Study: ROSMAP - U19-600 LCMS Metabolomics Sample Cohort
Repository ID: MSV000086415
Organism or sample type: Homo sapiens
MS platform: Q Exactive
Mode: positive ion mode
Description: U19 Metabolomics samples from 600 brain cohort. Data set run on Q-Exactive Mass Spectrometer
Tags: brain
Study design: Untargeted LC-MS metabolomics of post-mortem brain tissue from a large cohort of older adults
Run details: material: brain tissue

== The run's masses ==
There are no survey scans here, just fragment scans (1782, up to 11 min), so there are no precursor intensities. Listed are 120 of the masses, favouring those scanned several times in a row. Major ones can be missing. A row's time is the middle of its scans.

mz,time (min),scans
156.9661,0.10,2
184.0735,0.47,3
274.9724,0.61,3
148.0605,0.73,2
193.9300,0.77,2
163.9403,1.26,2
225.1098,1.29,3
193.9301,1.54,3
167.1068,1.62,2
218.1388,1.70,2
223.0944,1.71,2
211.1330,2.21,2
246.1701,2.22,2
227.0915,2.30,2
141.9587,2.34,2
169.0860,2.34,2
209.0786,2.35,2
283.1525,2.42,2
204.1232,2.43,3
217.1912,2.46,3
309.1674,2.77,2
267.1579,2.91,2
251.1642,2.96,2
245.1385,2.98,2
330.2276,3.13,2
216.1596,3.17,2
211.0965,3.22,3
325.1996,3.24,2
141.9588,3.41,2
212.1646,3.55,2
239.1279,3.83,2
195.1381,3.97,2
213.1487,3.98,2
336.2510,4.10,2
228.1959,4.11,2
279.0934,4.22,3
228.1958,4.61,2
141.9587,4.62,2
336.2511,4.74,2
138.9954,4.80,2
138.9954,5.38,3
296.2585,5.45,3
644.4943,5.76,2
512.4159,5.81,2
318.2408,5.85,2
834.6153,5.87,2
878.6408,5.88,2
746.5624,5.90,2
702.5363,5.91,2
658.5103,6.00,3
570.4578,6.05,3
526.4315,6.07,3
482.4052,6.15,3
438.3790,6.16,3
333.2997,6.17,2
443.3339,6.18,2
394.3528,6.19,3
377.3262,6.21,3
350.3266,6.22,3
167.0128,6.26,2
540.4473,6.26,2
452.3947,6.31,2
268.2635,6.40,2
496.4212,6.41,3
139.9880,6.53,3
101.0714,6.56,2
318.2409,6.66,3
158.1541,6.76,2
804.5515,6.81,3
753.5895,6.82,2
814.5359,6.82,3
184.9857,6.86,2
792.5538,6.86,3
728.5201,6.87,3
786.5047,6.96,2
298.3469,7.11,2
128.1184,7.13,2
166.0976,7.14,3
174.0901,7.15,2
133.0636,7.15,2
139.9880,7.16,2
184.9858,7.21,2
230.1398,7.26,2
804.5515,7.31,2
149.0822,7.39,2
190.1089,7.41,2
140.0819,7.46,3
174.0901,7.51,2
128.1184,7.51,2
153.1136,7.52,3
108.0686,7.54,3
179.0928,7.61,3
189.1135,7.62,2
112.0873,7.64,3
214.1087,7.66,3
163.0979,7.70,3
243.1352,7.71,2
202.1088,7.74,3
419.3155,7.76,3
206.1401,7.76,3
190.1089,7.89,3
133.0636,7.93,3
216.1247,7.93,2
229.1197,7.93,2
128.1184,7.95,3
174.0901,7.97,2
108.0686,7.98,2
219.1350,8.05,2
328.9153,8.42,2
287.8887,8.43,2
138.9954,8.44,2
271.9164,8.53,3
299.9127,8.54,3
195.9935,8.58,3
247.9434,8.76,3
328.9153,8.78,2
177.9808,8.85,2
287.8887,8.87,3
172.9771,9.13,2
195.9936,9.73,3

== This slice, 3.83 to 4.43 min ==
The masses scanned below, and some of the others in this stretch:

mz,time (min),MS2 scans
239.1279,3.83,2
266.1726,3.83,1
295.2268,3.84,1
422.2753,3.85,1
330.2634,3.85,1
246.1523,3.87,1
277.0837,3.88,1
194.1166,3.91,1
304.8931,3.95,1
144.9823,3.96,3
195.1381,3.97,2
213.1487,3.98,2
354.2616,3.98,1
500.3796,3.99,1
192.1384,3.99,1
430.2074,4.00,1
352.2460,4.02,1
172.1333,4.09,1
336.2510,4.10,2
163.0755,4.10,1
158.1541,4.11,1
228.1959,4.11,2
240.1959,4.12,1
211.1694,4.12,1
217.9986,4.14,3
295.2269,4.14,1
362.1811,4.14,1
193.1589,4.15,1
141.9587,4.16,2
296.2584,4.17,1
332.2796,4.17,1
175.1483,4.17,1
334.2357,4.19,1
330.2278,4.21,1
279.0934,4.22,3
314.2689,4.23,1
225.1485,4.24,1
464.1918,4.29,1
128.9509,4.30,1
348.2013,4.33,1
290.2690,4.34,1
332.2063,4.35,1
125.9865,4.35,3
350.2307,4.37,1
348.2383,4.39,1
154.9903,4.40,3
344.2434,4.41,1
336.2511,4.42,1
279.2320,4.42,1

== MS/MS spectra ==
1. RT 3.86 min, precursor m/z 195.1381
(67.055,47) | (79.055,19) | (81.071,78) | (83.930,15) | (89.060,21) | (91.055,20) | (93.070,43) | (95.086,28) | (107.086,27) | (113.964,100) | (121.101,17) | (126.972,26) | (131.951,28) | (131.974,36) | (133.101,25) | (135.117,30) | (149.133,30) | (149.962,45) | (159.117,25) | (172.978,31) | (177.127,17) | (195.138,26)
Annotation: The ion is C12H19O2+.
Annotated peaks: 67.055: C5H7+ (loss of C7H12O2); 79.055: C6H7+ (loss of C6H12O2); 81.071: C6H9+ (loss of C6H10O2); 91.055: C7H7+ (loss of C5H12O2); 93.070: C7H9+ (loss of C5H10O2); 95.086: C7H11+ (loss of C5H8O2); 107.086: C8H11+ (loss of C4H8O2); 121.101: C9H13+ (loss of C3H6O2); 133.101: C10H13+ (loss of C2H6O2); 135.117: C10H15+ (loss of C2H4O2); 149.133: C11H17+ (loss of CH2O2); 159.117: C12H15+ (loss of 2 H2O); 177.127: C12H17O+ (loss of H2O); 195.138: C12H19O2+ precursor

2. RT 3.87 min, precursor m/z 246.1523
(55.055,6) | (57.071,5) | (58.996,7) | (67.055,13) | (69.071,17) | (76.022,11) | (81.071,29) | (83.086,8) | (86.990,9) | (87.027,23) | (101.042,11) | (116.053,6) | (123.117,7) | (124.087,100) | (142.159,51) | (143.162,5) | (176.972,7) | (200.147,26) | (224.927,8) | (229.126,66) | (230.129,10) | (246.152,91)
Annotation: The ion is C12H24NO2S+. Class: Carboxylic acids and derivatives.
Annotated peaks: 55.055: C4H7+ (loss of C8H17NO2S); 57.071: C4H9+ (loss of C8H15NO2S); 58.996: C2H3S+ (loss of C10H21NO2); 67.055: C5H7+ (loss of C7H17NO2S); 69.071: C5H9+ (loss of C7H15NO2S); 76.022: C2H6NS+ (loss of C10H18O2); 81.071: C6H9+ (loss of C6H15NO2S); 83.086: C6H11+ (loss of C6H13NO2S); 86.990: C3H3OS+ (loss of C9H21NO); 87.027: C4H7S+ (loss of C8H17NO2); 101.042: C5H9S+ (loss of C7H15NO2); 116.053: C5H10NS+ (loss of C7H14O2); 123.117: C9H15+ (loss of C3H9NO2S); 142.159: C9H20N+ (loss of C3H4O2S); 200.147: C11H22NS+ (loss of CH2O2); 229.126: C12H21O2S+ (loss of NH3); 246.152: C12H24NO2S+ precursor

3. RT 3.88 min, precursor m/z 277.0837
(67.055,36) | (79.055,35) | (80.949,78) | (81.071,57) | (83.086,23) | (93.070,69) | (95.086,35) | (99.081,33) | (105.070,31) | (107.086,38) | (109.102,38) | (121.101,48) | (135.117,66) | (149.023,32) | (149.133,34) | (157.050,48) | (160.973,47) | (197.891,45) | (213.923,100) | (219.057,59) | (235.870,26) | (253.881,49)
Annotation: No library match. Formula: undetermined. Small ions: 157.050 C7H9O4+, 149.023 C8H5O3+, 135.117 C10H15+, 121.101 C9H13+, 109.102 C8H13+, 107.086 C8H11+, 105.070 C8H9+, 99.081 C6H11O+, 95.086 C7H11+, 93.070 C7H9+, 83.086 C6H11+, 81.071 C6H9+, 79.055 C6H7+. Commonly read as 149.023 (phthalate), though other structures fit.

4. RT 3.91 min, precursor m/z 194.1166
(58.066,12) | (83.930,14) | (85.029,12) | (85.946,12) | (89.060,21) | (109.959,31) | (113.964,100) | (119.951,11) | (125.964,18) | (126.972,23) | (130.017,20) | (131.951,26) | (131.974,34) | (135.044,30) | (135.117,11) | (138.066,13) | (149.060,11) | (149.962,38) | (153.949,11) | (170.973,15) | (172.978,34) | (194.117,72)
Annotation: Likely inorganic or metal-containing ion. This scan alone may not settle the call.

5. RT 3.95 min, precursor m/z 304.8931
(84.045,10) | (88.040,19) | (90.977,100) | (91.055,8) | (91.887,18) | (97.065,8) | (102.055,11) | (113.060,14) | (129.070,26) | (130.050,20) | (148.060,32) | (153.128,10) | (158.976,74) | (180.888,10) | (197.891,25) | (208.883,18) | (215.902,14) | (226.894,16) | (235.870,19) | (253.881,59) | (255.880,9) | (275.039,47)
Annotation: Likely inorganic or metal-containing ion.

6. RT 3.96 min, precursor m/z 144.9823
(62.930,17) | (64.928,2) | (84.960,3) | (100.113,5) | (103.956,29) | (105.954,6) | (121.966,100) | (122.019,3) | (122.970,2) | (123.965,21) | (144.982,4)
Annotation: Likely inorganic or metal-containing ion.

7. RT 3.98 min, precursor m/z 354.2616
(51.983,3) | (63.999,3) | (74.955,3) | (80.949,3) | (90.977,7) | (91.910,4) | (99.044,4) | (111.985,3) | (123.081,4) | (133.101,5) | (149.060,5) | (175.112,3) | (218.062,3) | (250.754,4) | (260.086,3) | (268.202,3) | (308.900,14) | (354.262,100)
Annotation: The ion is C18H37NNaO4+. This ion alone may not settle the call.

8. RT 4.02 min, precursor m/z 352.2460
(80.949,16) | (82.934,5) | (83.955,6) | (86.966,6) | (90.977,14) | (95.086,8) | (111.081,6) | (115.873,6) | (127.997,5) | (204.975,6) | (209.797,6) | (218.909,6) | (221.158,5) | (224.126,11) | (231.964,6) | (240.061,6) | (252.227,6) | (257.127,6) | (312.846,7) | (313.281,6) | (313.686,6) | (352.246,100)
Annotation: Ion formula probably C18H35NNaO4+. This ion alone may not settle the call.

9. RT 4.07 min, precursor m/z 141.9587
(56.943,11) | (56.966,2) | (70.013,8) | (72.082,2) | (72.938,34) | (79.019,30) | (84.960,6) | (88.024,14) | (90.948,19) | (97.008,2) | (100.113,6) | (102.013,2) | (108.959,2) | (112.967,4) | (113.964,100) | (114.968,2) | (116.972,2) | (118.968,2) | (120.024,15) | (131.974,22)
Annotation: Likely inorganic or metal-containing ion.

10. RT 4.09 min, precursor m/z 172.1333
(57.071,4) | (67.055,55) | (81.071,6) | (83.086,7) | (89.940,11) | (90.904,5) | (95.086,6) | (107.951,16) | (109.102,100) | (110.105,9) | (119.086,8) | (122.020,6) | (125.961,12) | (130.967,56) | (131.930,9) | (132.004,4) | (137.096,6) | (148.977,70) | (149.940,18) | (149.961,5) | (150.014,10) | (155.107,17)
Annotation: Likely formula C9H14O2 ([M+NH4]+, ion C9H18NO2+).

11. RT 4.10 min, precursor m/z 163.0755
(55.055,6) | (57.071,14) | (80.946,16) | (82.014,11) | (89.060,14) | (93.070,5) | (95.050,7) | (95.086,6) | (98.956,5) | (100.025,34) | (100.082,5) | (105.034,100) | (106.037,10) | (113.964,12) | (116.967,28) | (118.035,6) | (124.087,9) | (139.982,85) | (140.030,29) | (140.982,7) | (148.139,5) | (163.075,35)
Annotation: The ion is C10H11O2+. Much of the strong signal is not assigned to this ion.

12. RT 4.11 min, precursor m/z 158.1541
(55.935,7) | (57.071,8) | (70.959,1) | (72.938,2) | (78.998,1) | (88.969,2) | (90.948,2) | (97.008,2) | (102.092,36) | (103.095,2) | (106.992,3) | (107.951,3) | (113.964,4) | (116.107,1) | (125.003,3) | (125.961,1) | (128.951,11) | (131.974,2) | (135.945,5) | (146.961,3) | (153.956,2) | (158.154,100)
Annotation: Likely formula C9H19NO ([M+H]+, ion C9H20NO+).
Annotated peaks: 57.071: C4H9+ (loss of C5H11NO); 102.092: C5H12NO+ (loss of C4H8); 158.154: C9H20NO+ precursor
Candidates for C9H19NO [M+H]+, with the chance of each: 3-methyl-N-(2-methylpropyl)butanamide, CC(C)CNC(=O)CC(C)C 6%; N-(2-methylpropyl)pentanamide, CCCCC(=O)NCC(C)C 6%; N,N-dibutylformamide, CCCCN(C=O)CCCC 5%; something else 83%

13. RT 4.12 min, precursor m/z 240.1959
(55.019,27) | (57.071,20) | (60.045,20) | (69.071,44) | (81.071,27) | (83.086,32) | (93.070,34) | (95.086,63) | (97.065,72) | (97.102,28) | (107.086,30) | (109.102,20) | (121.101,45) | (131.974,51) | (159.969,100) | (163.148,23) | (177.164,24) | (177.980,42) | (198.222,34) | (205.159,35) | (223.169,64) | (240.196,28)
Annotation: Ion formula probably C14H26NO2+.
Annotated peaks: 55.019: C3H3O+ (loss of C11H23NO); 57.071: C4H9+ (loss of C10H17NO2); 69.071: C5H9+ (loss of C9H17NO2); 81.071: C6H9+ (loss of C8H17NO2); 83.086: C6H11+ (loss of C8H15NO2); 93.070: C7H9+ (loss of C7H17NO2); 95.086: C7H11+ (loss of C7H15NO2); 97.065: C6H9O+ (loss of C8H17NO); 97.102: C7H13+ (loss of C7H13NO2); 107.086: C8H11+ (loss of C6H15NO2); 109.102: C8H13+ (loss of C6H13NO2); 121.101: C9H13+ (loss of C5H13NO2); 163.148: C12H19+ (loss of C2H7NO2); 177.164: C13H21+ (loss of CH5NO2); 205.159: C14H21O+ (loss of H2O + NH3); 240.196: C14H26NO2+ precursor

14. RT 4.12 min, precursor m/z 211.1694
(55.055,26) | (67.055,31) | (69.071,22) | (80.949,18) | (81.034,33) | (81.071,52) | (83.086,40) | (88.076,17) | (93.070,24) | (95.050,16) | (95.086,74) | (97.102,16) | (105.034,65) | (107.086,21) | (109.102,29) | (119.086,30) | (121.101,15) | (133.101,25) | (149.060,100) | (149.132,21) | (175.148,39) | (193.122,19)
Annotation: Likely formula C13H22O2 ([M+H]+, ion C13H23O2+).
Annotated peaks: 55.055: C4H7+ (loss of C9H16O2); 67.055: C5H7+ (loss of C8H16O2); 69.071: C5H9+ (loss of C8H14O2); 81.034: C5H5O+ (loss of C8H18O); 81.071: C6H9+ (loss of C7H14O2); 83.086: C6H11+ (loss of C7H12O2); 93.070: C7H9+ (loss of C6H14O2); 95.050: C6H7O+ (loss of C7H16O); 95.086: C7H11+ (loss of C6H12O2); 97.102: C7H13+ (loss of C6H10O2); 107.086: C8H11+ (loss of C5H12O2); 109.102: C8H13+ (loss of C5H10O2); 121.101: C9H13+ (loss of C4H10O2); 133.101: C10H13+; 149.132: C11H17+ (loss of C2H6O2); 175.148: C13H19+ (loss of 2 H2O)

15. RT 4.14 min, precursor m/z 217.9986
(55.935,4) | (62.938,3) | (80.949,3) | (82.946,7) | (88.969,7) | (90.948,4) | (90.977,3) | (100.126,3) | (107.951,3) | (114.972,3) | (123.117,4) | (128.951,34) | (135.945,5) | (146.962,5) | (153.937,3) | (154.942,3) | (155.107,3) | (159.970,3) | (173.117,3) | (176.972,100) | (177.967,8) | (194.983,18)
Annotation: Likely inorganic or metal-containing ion.

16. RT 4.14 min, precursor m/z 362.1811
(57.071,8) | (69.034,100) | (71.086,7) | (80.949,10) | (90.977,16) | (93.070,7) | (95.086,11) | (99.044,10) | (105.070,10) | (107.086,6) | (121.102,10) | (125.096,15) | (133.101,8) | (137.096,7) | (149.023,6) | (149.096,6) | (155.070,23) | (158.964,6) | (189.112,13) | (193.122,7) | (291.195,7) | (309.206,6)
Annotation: Likely formula C16H24O8 ([M+NH4]+, ion C16H28NO8+).
Annotated peaks: 57.071: C4H9+; 69.034: C4H5O+; 71.086: C5H11+; 93.070: C7H9+; 95.086: C7H11+; 99.044: C5H7O2+; 105.070: C8H9+; 107.086: C8H11+; 121.102: C9H13+; 125.096: C8H13O+; 133.101: C10H13+; 137.096: C9H13O+; 149.023: C8H5O3+; 149.096: C10H13O+; 155.070: C8H11O3+; 189.112: C9H17O4+ (loss of C7H11NO4); 193.122: C12H17O2+ (loss of C4H11NO6)

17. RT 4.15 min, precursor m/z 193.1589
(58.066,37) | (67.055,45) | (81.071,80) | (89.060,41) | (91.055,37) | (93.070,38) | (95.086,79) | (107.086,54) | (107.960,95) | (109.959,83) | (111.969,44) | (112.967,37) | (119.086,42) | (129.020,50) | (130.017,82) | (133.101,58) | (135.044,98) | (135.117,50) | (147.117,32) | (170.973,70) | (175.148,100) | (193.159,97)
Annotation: Appears at about the same time as scan 14, and the two masses fit one molecule, C13H22O2, as [M+H]+ there and [M+H-H2O]+ here. So this ion is probably C13H21O+.

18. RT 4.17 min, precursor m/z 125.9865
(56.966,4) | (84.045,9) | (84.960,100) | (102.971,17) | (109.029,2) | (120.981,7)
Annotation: Reads as calcium adduct ion (CaC3H4NO2+).

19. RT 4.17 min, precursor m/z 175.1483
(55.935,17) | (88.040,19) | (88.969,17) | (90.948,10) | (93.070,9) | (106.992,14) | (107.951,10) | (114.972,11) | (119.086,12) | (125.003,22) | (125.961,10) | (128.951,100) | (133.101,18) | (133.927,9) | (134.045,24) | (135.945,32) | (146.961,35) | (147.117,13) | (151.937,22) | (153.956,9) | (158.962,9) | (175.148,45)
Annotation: The ion is C13H19+. This scan alone may not settle the call. Much of the strong signal is not assigned to this ion.

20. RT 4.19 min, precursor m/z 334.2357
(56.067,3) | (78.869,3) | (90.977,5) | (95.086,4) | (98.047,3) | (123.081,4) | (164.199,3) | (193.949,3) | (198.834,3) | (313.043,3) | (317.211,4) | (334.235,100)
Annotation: Ion formula probably C18H33NNaO3+. This scan alone may not settle the call.

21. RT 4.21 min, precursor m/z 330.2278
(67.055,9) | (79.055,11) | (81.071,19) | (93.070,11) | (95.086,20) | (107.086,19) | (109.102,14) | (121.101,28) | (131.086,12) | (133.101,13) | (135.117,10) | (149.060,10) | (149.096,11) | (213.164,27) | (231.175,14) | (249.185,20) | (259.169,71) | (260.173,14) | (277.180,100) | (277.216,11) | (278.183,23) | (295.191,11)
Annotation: Likely formula C17H28O5 ([M+NH4]+, ion C17H32NO5+).
Annotated peaks: 67.055: C5H7+; 79.055: C6H7+; 81.071: C6H9+; 93.070: C7H9+; 95.086: C7H11+; 107.086: C8H11+; 109.102: C8H13+; 121.101: C9H13+; 131.086: C10H11+; 133.101: C10H13+; 135.117: C10H15+ (loss of C7H17NO5); 149.060: C9H9O2+; 149.096: C10H13O+; 213.164: C16H21+; 231.175: C16H23O+; 259.169: C17H23O2+; 277.180: C17H25O3+ (loss of 2 H2O + NH3); 295.191: C17H27O4+ (loss of H2O + NH3)

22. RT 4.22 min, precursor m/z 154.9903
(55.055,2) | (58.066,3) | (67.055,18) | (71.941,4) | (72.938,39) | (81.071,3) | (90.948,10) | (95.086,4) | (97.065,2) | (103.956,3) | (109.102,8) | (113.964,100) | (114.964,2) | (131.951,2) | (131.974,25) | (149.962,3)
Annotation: Likely inorganic or metal-containing ion.

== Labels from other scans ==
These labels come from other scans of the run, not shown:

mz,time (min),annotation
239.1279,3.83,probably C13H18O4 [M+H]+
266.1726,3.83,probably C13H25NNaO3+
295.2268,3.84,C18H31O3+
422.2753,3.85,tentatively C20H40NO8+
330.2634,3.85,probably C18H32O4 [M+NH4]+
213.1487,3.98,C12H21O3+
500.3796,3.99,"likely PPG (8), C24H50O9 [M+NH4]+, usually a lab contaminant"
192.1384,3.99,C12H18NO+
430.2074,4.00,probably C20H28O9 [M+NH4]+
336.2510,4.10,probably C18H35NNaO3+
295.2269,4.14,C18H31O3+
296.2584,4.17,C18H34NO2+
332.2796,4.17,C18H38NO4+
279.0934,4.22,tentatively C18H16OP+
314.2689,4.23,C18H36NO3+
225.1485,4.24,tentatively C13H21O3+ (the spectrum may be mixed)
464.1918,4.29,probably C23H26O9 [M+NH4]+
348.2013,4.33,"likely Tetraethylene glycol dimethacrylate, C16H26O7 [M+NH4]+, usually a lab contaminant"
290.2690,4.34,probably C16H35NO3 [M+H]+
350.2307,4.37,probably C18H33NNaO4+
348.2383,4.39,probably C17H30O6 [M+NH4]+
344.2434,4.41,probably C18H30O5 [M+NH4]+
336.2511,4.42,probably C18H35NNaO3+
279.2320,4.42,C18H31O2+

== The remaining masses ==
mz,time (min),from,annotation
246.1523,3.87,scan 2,C12H24NO2S+
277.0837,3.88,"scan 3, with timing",probably [M+K]+ of the molecule that gives 239.1279 (C13H18O4)
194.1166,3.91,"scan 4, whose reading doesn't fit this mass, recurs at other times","unassigned (perhaps background, or a peak's tail)"
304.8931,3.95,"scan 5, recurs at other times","probably an inorganic or metal-containing ion (perhaps background, or a peak's tail)"
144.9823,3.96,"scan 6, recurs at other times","probably an inorganic or metal-containing ion (perhaps background, or a peak's tail)"
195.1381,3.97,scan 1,C12H19O2+
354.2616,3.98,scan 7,probably C18H37NNaO4+
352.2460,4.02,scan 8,tentatively C18H35NNaO4+
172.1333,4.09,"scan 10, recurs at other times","probably C9H14O2 [M+NH4]+ (perhaps background, or a peak's tail)"
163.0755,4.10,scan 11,probably C10H11O2+ (the spectrum may be mixed)
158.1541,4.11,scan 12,probably C9H19NO [M+H]+
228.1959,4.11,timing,probably [M+NH4]+ of the molecule that gives 211.1694 (C13H22O2)
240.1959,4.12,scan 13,tentatively C14H26NO2+
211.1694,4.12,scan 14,probably C13H22O2 [M+H]+
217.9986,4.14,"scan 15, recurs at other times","probably an inorganic or metal-containing ion (perhaps background, or a peak's tail)"
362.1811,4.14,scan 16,probably C16H24O8 [M+NH4]+
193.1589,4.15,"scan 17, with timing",probably [M+H-H2O]+ of the molecule that gives 211.1694 (C13H22O2)
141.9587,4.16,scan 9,probably an inorganic or metal-containing ion
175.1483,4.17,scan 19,probably C13H19+ (the spectrum may be mixed)
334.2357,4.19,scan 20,tentatively C18H33NNaO3+
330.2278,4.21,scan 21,probably C17H28O5 [M+NH4]+
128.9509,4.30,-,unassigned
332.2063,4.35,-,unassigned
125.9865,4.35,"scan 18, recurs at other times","probably a calcium adduct ion (perhaps background, or a peak's tail)"
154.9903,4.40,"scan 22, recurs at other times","probably an inorganic or metal-containing ion (perhaps background, or a peak's tail)"

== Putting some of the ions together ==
- At 3.83 min, 2 masses probably come from one molecule, C13H18O4: 239.1279 [M+H]+ and 277.0837 [M+K]+.
- At 4.12 min, 3 masses probably come from one molecule, C13H22O2: 211.1694 [M+H]+, 228.1959 [M+NH4]+ and 193.1589 [M+H-H2O]+.